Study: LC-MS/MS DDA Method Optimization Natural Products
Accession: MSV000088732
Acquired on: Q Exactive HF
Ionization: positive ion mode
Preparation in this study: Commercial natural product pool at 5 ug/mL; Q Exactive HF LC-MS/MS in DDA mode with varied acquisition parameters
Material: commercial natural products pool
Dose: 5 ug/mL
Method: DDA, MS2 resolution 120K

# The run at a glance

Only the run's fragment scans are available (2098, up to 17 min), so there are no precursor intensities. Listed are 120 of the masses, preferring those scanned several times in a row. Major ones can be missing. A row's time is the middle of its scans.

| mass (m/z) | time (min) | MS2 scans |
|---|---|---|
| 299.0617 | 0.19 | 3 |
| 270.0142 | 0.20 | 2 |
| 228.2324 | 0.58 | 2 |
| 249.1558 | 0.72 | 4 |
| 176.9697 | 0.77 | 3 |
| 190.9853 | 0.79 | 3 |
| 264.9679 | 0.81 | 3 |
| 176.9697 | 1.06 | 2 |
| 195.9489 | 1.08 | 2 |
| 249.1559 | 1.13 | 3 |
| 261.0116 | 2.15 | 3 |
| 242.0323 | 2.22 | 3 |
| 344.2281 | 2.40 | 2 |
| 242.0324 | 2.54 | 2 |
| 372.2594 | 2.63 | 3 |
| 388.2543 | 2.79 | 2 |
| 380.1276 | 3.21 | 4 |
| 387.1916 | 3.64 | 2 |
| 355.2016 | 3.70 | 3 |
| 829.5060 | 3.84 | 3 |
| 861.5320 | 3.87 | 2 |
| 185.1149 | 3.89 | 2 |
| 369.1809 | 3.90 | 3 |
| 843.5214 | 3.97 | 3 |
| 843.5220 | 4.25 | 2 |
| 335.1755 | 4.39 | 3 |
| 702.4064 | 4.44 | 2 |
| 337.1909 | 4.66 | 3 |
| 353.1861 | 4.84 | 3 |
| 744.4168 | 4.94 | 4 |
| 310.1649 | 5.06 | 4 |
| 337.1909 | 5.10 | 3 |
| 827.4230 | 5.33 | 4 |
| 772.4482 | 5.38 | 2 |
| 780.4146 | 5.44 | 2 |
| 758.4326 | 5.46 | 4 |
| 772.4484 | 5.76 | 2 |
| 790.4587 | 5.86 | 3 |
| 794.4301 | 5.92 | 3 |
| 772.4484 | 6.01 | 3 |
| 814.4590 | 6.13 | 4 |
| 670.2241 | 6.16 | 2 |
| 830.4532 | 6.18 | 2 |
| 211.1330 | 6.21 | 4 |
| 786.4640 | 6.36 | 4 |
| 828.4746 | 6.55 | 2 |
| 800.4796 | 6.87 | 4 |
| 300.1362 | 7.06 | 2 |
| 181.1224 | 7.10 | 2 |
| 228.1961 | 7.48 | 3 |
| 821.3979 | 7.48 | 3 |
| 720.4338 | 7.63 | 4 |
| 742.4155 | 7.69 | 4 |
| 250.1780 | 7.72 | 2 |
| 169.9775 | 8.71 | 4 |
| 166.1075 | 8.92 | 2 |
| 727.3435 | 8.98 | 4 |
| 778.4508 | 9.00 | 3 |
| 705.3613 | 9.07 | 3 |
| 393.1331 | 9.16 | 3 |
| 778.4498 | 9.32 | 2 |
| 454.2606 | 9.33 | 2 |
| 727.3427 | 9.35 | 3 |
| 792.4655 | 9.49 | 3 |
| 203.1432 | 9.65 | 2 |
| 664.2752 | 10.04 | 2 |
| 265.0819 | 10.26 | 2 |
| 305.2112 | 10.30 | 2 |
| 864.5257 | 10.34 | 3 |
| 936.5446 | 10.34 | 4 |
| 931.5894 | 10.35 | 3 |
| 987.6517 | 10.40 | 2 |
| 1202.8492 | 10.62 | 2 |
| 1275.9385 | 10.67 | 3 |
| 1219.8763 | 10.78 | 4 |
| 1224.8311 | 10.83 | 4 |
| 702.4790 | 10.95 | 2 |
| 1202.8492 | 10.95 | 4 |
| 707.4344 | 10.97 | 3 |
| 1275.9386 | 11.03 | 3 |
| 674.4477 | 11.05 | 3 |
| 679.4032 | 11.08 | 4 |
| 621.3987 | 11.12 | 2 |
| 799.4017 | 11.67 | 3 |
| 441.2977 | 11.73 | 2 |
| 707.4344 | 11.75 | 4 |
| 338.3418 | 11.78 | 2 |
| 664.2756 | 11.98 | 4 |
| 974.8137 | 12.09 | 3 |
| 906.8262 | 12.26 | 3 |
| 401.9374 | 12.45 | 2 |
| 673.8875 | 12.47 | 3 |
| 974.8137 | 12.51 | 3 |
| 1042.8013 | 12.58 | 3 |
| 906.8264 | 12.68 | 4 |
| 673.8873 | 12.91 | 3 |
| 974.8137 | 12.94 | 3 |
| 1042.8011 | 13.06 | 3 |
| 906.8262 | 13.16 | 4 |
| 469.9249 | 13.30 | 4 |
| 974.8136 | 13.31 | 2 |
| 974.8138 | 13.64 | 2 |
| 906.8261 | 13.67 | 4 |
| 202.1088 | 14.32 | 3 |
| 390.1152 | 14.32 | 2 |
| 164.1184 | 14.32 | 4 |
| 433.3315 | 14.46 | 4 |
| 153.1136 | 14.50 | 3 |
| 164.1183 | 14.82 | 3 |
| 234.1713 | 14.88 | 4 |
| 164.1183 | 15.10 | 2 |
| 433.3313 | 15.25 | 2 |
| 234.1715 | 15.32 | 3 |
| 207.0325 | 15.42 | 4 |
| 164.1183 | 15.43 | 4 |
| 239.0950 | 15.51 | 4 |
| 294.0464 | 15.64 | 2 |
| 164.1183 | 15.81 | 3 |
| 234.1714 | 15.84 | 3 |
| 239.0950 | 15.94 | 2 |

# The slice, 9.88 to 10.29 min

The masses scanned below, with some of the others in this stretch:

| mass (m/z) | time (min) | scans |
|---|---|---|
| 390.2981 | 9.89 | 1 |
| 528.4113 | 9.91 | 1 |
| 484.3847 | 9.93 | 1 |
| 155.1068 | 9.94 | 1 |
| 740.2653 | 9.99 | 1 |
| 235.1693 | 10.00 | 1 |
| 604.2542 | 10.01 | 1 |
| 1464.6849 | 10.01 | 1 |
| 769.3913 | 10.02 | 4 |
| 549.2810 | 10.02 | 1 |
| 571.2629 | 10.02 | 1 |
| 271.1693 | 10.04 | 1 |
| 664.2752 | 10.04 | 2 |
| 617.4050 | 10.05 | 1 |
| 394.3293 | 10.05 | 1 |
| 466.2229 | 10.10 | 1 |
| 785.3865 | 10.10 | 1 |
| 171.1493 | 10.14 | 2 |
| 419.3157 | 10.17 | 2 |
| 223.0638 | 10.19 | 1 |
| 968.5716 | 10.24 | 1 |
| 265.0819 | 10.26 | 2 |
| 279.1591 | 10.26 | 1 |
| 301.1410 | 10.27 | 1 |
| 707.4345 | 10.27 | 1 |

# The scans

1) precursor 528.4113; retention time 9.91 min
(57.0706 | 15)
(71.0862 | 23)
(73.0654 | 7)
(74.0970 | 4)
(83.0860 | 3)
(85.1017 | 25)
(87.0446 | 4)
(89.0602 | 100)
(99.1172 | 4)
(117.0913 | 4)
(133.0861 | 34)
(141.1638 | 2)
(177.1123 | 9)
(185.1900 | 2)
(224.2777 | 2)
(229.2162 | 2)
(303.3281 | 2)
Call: Likely CCCCCCCCCCOCCOCCOCCOCCOCCOCCOCCOCCO or a close isomer (C26H54O9, [M+NH4]+). Likely class: Organooxygen compounds.
Fragment ions:
  177.1123: C8H17O4+
  133.0861: C6H13O3+
  117.0913: C6H13O2+
  89.0602: C4H9O2+
  85.1017: C6H13+
  73.0654: C4H9O+
  71.0862: C5H11+
  57.0706: C4H9+

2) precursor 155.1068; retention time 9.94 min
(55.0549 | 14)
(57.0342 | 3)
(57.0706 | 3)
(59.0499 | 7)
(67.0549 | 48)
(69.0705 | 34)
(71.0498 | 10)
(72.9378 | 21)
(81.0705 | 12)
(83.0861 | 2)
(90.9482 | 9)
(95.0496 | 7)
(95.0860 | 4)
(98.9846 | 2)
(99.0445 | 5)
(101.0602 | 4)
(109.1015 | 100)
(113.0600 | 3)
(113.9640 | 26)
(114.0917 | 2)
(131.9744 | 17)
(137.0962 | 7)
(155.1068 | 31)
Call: C9H15O2+; most likely C9H14O2 as [M+H]+. No structure assigned.
Fragment ions:
  155.1068: C9H15O2+ precursor
  137.0962: C9H13O+
  109.1015: C8H13+
  101.0602: C5H9O2+
  99.0445: C5H7O2+
  95.0496: C6H7O+
  81.0705: C6H9+
  71.0498: C4H7O+
  69.0705: C5H9+
  67.0549: C5H7+
  59.0499: C3H7O+
  55.0549: C4H7+

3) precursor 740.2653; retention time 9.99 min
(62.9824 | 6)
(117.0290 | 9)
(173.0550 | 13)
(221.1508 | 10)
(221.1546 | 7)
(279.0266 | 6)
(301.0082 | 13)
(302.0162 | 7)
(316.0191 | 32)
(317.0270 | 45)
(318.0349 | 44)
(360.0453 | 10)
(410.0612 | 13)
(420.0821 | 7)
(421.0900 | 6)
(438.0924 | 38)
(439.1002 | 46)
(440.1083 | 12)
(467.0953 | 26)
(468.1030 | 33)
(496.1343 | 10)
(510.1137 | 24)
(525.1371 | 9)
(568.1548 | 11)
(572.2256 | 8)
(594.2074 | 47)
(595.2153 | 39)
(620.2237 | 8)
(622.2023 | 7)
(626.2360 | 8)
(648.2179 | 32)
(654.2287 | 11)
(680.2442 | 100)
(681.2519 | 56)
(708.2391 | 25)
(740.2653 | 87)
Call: Losses from the precursor: CH4O to 708.2391, C2H4O2 to 680.2442, C6H10O4 to 594.2074.

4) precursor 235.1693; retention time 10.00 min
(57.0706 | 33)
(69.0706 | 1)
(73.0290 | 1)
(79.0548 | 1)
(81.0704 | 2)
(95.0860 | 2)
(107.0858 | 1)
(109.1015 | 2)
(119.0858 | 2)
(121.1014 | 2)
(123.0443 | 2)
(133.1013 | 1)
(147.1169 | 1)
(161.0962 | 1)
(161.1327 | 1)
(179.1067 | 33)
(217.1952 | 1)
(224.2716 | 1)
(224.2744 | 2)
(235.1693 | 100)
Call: [M+H]+ of C15H22O2; best candidate, uncertain: 3,5-Ditert-butyl-4-hydroxybenzaldehyde, CC(C)(C)c1cc(C=O)cc(C(C)(C)C)c1O.
Fragment ions:
  235.1693: C15H23O2+ precursor
  179.1067: C11H15O2+
  123.0443: C7H7O2+
  121.1014: C9H13+
  119.0858: C9H11+
  109.1015: C8H13+
  95.0860: C7H11+
  81.0704: C6H9+
  57.0706: C4H9+
Structure candidates for C15H22O2 [M+H]+, most likely first:
  3,5-Ditert-butyl-4-hydroxybenzaldehyde, CC(C)(C)c1cc(C=O)cc(C(C)(C)C)c1O, p=57%
  3,5-Di-tert-butylsalicylaldehyde, CC(C)(C)c1cc(C=O)c(O)c(C(C)(C)C)c1, p=6%
  other, p=37%

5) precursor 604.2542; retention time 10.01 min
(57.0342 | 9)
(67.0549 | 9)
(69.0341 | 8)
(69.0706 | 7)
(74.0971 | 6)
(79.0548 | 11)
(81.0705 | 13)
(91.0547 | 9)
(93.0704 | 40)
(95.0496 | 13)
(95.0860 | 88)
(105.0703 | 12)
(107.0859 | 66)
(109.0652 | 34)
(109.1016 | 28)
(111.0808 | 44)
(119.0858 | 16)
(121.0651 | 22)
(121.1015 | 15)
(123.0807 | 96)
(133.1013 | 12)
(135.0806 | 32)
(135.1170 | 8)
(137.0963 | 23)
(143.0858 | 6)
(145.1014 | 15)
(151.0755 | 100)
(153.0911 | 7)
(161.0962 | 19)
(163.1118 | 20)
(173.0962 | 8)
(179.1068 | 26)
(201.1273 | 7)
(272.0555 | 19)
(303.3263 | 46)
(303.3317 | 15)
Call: Tentative composition C34H38NO9+.
Fragment ions:
  272.0555: C14H10NO5+
  201.1273: C14H17O+
  179.1068: C11H15O2+
  173.0962: C12H13O+
  163.1118: C11H15O+
  161.0962: C11H13O+
  153.0911: C9H13O2+
  151.0755: C9H11O2+
  145.1014: C11H13+
  143.0858: C11H11+
  137.0963: C9H13O+
  135.1170: C10H15+
  135.0806: C9H11O+
  133.1013: C10H13+
  123.0807: C8H11O+
  121.1015: C9H13+
  121.0651: C8H9O+
  119.0858: C9H11+
  111.0808: C7H11O+
  109.1016: C8H13+
  109.0652: C7H9O+
  107.0859: C8H11+
  105.0703: C8H9+
  95.0860: C7H11+
  95.0496: C6H7O+
  93.0704: C7H9+
  91.0547: C7H7+
  81.0705: C6H9+
  79.0548: C6H7+
  74.0971: C4H12N+
  69.0706: C5H9+
  69.0341: C4H5O+
  67.0549: C5H7+
  57.0342: C3H5O+
Structure candidates for C34H41NO11 [M+H-2H2O]+, most likely first:
  Demethyl-desacetyl-rifamycin S, CC1=CC=CC(C)C(O)C(C)C(O)C(C)C(O)C(C)C(O)C=COC2(C)Oc3c(C)c(O)c4c(c3C2=O)C(=O)C=C(NC1=O)C4=O, p=10%
  other, p=90%

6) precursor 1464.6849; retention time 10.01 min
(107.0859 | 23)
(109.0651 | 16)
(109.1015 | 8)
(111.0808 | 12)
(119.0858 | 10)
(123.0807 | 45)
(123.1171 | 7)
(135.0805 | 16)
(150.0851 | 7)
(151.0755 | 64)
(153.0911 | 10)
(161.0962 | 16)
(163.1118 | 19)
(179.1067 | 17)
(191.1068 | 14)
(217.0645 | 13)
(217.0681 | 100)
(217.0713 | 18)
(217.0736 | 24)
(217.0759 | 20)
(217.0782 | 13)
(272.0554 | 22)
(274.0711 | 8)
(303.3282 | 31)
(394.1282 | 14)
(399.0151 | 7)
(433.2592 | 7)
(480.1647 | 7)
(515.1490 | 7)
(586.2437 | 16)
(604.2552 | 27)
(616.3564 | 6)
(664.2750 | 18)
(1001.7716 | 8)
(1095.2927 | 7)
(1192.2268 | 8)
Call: Fragments with one fitting formula: 163.1118 C11H15O+, 153.0911 C9H13O2+, 151.0755 C9H11O2+, 135.0805 C9H11O+, 123.1171 C9H15+, 123.0807 C8H11O+, 119.0858 C9H11+, 111.0808 C7H11O+, 109.1015 C8H13+, 109.0651 C7H9O+, 107.0859 C8H11+.

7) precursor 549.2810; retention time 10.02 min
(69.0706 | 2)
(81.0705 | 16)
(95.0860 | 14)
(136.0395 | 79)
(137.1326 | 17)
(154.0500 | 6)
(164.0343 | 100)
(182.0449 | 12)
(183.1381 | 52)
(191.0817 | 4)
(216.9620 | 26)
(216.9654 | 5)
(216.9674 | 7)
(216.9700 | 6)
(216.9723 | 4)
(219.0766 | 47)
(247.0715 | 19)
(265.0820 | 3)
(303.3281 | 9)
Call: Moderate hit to Antimycin A, CCCCCCC1C(=O)OC(C)C(NC(=O)c2cccc(NC=O)c2O)C(=O)OC(C)C1OC(=O)CC(C)C; C28H40N2O9 as [M+H]+. The formula is firmer than the structure.
Fragment ions:
  265.0820: C12H13N2O5+
  247.0715: C12H11N2O4+
  219.0766: C11H11N2O3+
  183.1381: C11H19O2+
  182.0449: C8H8NO4+
  164.0343: C8H6NO3+
  154.0500: C7H8NO3+
  137.1326: C10H17+
  136.0395: C7H6NO2+
  95.0860: C7H11+
  81.0705: C6H9+

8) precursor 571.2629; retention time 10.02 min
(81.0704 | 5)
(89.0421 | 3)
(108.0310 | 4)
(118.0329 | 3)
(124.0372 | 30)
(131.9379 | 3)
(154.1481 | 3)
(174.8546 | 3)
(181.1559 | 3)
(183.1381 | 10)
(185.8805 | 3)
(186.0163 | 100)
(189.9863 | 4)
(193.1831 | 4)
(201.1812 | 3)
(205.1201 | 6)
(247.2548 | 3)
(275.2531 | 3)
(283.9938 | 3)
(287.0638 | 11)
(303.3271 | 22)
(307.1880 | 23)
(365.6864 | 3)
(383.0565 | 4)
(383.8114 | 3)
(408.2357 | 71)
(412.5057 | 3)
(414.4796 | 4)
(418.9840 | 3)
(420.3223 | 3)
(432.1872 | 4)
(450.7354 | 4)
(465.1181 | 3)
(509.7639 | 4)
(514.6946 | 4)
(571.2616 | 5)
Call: Comes out with scan 7, and together they fit one molecule, C28H40N2O9, as [M+H]+ there and [M+Na]+ here. [M+Na]+ of C28H40N2O9; best candidate, uncertain: Antimycin A, CCCCCCC1C(=O)OC(C)C(NC(=O)c2cccc(NC=O)c2O)C(=O)OC(C)C1OC(=O)CC(C)C. Likely class: Benzene and substituted derivatives.
Fragment ions:
  571.2616: C28H40N2NaO9+ precursor
  408.2357: C20H35NNaO6+
  307.1880: C16H28NaO4+
  287.0638: C12H12N2NaO5+
  205.1201: C11H18NaO2+
  186.0163: C8H5NNaO3+
  183.1381: C11H19O2+
  124.0372: C4H7NNaO2+
  81.0704: C6H9+
Structure candidates for C28H40N2O9 [M+Na]+, most likely first:
  Antimycin A, CCCCCCC1C(=O)OC(C)C(NC(=O)c2cccc(NC=O)c2O)C(=O)OC(C)C1OC(=O)CC(C)C, p=62%
  Antimycin A1a, CCCCCCC1C(=O)OC(C)C(NC(=O)c2cccc(NC=O)c2O)C(=O)OC(C)C1OC(=O)C(C)CC, p=14%
  CCCCCCC1C(=O)OC(C)C(NC(=O)c2cccc(NC=O)c2O)C(=O)OC(C)C1C(C)(CC)C(=O)O, p=3%
  other, p=21%

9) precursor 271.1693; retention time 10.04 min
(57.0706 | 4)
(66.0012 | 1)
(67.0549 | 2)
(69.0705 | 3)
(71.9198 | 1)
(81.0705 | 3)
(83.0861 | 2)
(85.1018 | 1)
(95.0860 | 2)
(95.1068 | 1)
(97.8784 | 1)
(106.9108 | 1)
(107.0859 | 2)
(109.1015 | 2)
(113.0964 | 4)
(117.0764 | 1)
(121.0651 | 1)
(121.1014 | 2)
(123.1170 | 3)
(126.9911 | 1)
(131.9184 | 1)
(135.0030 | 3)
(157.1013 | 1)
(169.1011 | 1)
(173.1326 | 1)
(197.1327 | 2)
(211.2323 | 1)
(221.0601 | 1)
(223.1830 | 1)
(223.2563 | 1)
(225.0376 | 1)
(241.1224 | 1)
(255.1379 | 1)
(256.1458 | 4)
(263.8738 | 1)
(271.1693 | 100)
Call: Tentative composition C18H23O2+.
Fragment ions:
  271.1693: C18H23O2+ precursor
  256.1458: C17H20O2+•
  255.1379: C17H19O2+
  241.1224: C16H17O2+
  197.1327: C15H17+
  173.1326: C13H17+
  169.1011: C13H13+
  157.1013: C12H13+
  123.1170: C9H15+
  121.1014: C9H13+
  121.0651: C8H9O+
  113.0964: C7H13O+
  109.1015: C8H13+
  107.0859: C8H11+
  95.0860: C7H11+
  85.1018: C6H13+
  83.0861: C6H11+
  81.0705: C6H9+
  69.0705: C5H9+
  67.0549: C5H7+
  57.0706: C4H9+

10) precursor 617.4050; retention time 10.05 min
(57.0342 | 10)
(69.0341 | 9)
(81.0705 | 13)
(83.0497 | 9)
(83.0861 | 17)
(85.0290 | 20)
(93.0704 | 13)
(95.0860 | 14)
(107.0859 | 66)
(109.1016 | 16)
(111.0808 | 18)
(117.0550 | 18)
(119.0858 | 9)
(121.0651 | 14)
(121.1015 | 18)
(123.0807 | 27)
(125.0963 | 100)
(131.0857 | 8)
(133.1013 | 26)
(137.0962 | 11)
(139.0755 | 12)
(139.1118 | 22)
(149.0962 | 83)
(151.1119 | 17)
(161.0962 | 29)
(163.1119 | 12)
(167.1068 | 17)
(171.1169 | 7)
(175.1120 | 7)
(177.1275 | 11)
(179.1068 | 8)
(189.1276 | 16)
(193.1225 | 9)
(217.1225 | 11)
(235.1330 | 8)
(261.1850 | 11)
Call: Tentative composition C36H57O8+.
Fragment ions:
  261.1850: C17H25O2+
  235.1330: C14H19O3+
  217.1225: C14H17O2+
  193.1225: C12H17O2+
  189.1276: C13H17O+
  179.1068: C11H15O2+
  177.1275: C12H17O+
  175.1120: C12H15O+
  171.1169: C13H15+
  167.1068: C10H15O2+
  163.1119: C11H15O+
  161.0962: C11H13O+
  151.1119: C10H15O+
  149.0962: C10H13O+
  139.1118: C9H15O+
  139.0755: C8H11O2+
  137.0962: C9H13O+
  133.1013: C10H13+
  131.0857: C10H11+
  125.0963: C8H13O+
  123.0807: C8H11O+
  121.1015: C9H13+
  121.0651: C8H9O+
  119.0858: C9H11+
  117.0550: C5H9O3+
  111.0808: C7H11O+
  109.1016: C8H13+
  107.0859: C8H11+
  95.0860: C7H11+
  93.0704: C7H9+
  85.0290: C4H5O2+
  83.0861: C6H11+
  83.0497: C5H7O+
  81.0705: C6H9+
  69.0341: C4H5O+
  57.0342: C3H5O+

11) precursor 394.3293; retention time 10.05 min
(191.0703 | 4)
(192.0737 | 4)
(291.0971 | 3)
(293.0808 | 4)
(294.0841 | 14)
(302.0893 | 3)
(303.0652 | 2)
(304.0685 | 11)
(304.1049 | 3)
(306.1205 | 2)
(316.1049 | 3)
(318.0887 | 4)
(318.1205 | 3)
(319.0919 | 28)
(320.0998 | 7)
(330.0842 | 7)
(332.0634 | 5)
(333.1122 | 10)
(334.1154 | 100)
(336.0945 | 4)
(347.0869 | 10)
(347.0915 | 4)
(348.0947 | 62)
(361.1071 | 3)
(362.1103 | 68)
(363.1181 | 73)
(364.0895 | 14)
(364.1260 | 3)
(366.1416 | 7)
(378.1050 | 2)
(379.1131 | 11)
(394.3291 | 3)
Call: Composition C22H45NNaO3+; not identified further. This ion alone may not settle the call. Some main peaks are unassigned, so the spectrum may be mixed.

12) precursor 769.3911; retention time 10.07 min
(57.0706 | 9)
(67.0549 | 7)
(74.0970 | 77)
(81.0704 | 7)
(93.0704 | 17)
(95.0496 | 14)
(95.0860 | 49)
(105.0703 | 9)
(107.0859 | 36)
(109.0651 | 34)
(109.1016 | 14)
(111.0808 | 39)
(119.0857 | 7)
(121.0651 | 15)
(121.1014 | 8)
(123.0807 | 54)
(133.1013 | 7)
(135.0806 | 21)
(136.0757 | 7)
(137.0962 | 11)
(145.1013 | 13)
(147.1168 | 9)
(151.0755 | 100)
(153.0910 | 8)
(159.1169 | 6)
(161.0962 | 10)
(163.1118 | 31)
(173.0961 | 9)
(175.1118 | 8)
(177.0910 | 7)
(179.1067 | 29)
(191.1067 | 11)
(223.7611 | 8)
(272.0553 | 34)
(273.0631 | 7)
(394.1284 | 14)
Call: C41H57N2O12+; most likely C41H56N2O12 as [M+H]+. No structure assigned.
Fragment ions:
  394.1284: C22H20NO6+
  272.0553: C14H10NO5+
  191.1067: C12H15O2+
  179.1067: C11H15O2+
  177.0910: C11H13O2+
  175.1118: C12H15O+
  173.0961: C12H13O+
  163.1118: C11H15O+
  161.0962: C11H13O+
  159.1169: C12H15+
  153.0910: C9H13O2+
  151.0755: C9H11O2+
  147.1168: C11H15+
  145.1013: C11H13+
  137.0962: C9H13O+
  136.0757: C8H10NO+
  135.0806: C9H11O+
  133.1013: C10H13+
  123.0807: C8H11O+
  121.1014: C9H13+
  121.0651: C8H9O+
  119.0857: C9H11+
  111.0808: C7H11O+
  109.1016: C8H13+
  109.0651: C7H9O+
  107.0859: C8H11+
  105.0703: C8H9+
  95.0860: C7H11+
  95.0496: C6H7O+
  93.0704: C7H9+
  81.0704: C6H9+
  74.0970: C4H12N+
  67.0549: C5H7+
  57.0706: C4H9+
Structure candidates for C41H56N2O12 [M+H]+, most likely first:
  CCN(CC)C(=O)COc1cc2c(O)c3c(O)c(C)c4c(c13)C(=O)C(C)(OC=CC(OC)C(C)C(O)C(C)C(O)C(C)C(O)C(C)C=CC=C(C)C(=O)N2)O4, p=29%
  CCCNCc1c2c(O)c3c(O)c(C)c4c(c3c1O)C(=O)C(C)(OC=CC(OC)C(C)C(OC(C)=O)C(C)C(O)C(C)C(O)C(C)C=CC=C(C)C(=O)N2)O4, p=7%
  other, p=64%

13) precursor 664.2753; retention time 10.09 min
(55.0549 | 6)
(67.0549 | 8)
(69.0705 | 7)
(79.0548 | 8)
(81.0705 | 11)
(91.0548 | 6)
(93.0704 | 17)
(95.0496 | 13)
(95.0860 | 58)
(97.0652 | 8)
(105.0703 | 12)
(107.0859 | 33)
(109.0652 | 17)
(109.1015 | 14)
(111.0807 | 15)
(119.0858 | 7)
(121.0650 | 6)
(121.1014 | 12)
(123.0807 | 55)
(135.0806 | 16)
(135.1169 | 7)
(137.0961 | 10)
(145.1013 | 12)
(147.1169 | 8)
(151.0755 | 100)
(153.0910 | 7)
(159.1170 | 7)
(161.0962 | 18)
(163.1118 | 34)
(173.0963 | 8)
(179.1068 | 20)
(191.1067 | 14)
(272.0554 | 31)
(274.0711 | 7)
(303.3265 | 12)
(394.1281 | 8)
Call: Composition C36H42NO11+; not identified further.
Fragment ions:
  394.1281: C22H20NO6+
  274.0711: C14H12NO5+
  272.0554: C14H10NO5+
  191.1067: C12H15O2+
  179.1068: C11H15O2+
  173.0963: C12H13O+
  163.1118: C11H15O+
  161.0962: C11H13O+
  159.1170: C12H15+
  153.0910: C9H13O2+
  151.0755: C9H11O2+
  147.1169: C11H15+
  145.1013: C11H13+
  137.0961: C9H13O+
  135.1169: C10H15+
  135.0806: C9H11O+
  123.0807: C8H11O+
  121.1014: C9H13+
  121.0650: C8H9O+
  119.0858: C9H11+
  111.0807: C7H11O+
  109.1015: C8H13+
  109.0652: C7H9O+
  107.0859: C8H11+
  105.0703: C8H9+
  97.0652: C6H9O+
  95.0860: C7H11+
  95.0496: C6H7O+
  93.0704: C7H9+
  91.0548: C7H7+
  81.0705: C6H9+
  79.0548: C6H7+
  69.0705: C5H9+
  67.0549: C5H7+
  55.0549: C4H7+

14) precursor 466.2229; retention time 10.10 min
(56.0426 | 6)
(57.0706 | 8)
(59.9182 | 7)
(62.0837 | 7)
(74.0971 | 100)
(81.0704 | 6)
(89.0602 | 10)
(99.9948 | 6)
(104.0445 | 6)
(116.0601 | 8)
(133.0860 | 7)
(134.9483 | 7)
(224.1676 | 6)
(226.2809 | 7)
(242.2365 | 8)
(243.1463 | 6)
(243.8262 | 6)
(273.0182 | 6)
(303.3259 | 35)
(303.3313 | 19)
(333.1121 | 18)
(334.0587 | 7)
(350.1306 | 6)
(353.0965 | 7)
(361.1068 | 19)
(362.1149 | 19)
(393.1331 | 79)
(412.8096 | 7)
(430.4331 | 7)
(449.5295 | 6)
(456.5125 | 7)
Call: C27H32NO6+; most likely C27H31NO6 as [M+H]+. No structure assigned. A better scan would help confirm this.
Fragment ions:
  393.1331: C23H21O6+
  362.1149: C22H18O5+•
  333.1121: C21H17O4+
  81.0704: C6H9+
  74.0971: C4H12N+
  57.0706: C4H9+

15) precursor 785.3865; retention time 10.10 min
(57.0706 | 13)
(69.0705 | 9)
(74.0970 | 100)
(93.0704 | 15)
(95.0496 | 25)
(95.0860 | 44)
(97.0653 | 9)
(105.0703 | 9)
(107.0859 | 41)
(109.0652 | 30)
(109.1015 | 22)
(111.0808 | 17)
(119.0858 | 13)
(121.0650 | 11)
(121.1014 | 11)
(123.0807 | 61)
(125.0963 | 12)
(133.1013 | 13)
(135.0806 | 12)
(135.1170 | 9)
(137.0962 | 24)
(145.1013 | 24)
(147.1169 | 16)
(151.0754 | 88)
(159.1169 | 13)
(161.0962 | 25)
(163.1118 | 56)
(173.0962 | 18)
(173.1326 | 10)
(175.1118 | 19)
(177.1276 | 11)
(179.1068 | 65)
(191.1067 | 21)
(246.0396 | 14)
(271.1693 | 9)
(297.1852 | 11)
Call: Tentatively COC1C=COC2(C)Oc3c(C)c(O)c4c(O)c(c(CN(C)CCO)c(O)c4c3C2=O)NC(=O)C(C)=CC=CC(C)C(O)C(C)C(O)C(C)C(OC(C)=O)C1C or a related isomer (C41H56N2O13, [M+H]+).
Fragment ions:
  297.1852: C20H25O2+
  271.1693: C18H23O2+
  246.0396: C12H8NO5+
  191.1067: C12H15O2+
  179.1068: C11H15O2+
  177.1276: C12H17O+
  175.1118: C12H15O+
  173.1326: C13H17+
  173.0962: C12H13O+
  163.1118: C11H15O+
  161.0962: C11H13O+
  159.1169: C12H15+
  151.0754: C9H11O2+
  147.1169: C11H15+
  145.1013: C11H13+
  137.0962: C9H13O+
  135.1170: C10H15+
  135.0806: C9H11O+
  133.1013: C10H13+
  125.0963: C8H13O+
  123.0807: C8H11O+
  121.1014: C9H13+
  121.0650: C8H9O+
  119.0858: C9H11+
  111.0808: C7H11O+
  109.1015: C8H13+
  109.0652: C7H9O+
  107.0859: C8H11+
  105.0703: C8H9+
  97.0653: C6H9O+
  95.0860: C7H11+
  95.0496: C6H7O+
  93.0704: C7H9+
  74.0970: C4H12N+
  69.0705: C5H9+
  57.0706: C4H9+

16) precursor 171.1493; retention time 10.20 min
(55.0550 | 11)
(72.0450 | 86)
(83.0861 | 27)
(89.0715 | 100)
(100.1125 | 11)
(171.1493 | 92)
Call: C9H19N2O+; most likely C9H18N2O as [M+H]+. No structure assigned.
Fragment ions:
  171.1493: C9H19N2O+ precursor
  100.1125: C6H14N+
  89.0715: C3H9N2O+
  83.0861: C6H11+
  72.0450: C3H6NO+
  55.0550: C4H7+
Structure candidates for C9H18N2O [M+H]+, most likely first:
  3-Cyclohexyl-1,1-dimethylurea, CN(C)C(=O)NC1CCCCC1, p=15%
  other, p=85%

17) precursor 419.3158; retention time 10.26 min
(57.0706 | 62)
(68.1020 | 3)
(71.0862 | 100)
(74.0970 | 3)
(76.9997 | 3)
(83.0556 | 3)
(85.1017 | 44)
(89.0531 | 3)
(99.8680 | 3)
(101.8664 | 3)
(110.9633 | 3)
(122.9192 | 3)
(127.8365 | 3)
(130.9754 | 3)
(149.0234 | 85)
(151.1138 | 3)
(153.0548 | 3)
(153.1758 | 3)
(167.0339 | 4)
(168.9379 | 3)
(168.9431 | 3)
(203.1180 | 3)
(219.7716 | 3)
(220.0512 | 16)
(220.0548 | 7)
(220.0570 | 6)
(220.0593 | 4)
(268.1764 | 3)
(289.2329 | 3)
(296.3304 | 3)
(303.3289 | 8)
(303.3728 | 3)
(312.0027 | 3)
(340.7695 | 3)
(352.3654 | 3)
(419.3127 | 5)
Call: C26H43O4+; most likely C26H42O4 as [M+H]+. No structure assigned. Likely class: Benzene and substituted derivatives.
Fragment ions:
  419.3127: C26H43O4+ precursor
  149.0234: C8H5O3+
  85.1017: C6H13+
  71.0862: C5H11+
  57.0706: C4H9+

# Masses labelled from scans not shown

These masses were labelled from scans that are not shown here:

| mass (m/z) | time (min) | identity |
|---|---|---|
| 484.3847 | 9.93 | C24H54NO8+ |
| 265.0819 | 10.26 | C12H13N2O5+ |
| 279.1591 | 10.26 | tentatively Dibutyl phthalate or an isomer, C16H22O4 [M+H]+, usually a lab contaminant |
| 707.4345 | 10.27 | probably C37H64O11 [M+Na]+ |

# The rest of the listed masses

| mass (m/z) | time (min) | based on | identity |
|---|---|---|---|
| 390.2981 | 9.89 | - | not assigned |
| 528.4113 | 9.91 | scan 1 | likely CCCCCCCCCCOCCOCCOCCOCCOCCOCCOCCOCCO or an isomer, C26H54O9 [M+NH4]+, usually a lab contaminant |
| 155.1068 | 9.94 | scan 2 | probably C9H14O2 [M+H]+ |
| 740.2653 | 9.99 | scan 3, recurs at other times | not assigned (perhaps background, or a peak's tail) |
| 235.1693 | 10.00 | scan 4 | tentatively 3,5-Ditert-butyl-4-hydroxybenzaldehyde, C15H22O2 [M+H]+, usually a lab contaminant |
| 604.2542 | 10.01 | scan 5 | tentatively C34H38NO9+ |
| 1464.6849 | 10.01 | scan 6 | not assigned |
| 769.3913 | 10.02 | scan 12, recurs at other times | probably C41H56N2O12 [M+H]+ (perhaps background, or a peak's tail) |
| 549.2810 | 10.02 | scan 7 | tentatively Antimycin A or an isomer, C28H40N2O9 [M+H]+ |
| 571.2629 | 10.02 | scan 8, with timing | probably [M+Na]+ of the molecule that gives 549.2810 (tentatively Antimycin A or an isomer) |
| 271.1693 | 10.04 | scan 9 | tentatively C18H23O2+ |
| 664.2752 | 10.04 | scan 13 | C36H42NO11+ |
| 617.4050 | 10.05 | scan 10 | tentatively C36H57O8+ |
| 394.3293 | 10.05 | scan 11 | probably C22H45NNaO3+ (the spectrum may be mixed) |
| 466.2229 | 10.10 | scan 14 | probably C27H31NO6 [M+H]+ |
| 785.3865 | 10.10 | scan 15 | tentatively COC1C=COC2(C)Oc3c(C)c(O)c4c(O)c(c(CN(C)CCO)c(O)c4c3C2=O)NC(=O)C(C)=CC=CC(C)C(O)C(C)C(O)C(C)C(OC(C)=O)C1C or an isomer, C41H56N2O13 [M+H]+ |
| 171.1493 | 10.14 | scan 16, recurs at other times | probably C9H18N2O [M+H]+ (perhaps background, or a peak's tail) |
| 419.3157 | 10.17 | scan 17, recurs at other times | probably C26H42O4 [M+H]+ (perhaps background, or a peak's tail) |
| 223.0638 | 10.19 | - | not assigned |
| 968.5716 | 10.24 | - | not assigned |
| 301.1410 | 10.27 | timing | probably [M+Na]+ of the molecule that gives 279.1591 (tentatively Dibutyl phthalate or an isomer), usually a lab contaminant |

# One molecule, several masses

- At 10.02 min, 2 masses probably come from one molecule, tentatively Antimycin A or an isomer (C28H40N2O9): 549.2810 [M+H]+ and 571.2629 [M+Na]+.
- At 10.26 min, 2 masses probably come from one molecule, tentatively Dibutyl phthalate or an isomer (C16H22O4), usually a lab contaminant: 279.1591 [M+H]+ and 301.1410 [M+Na]+.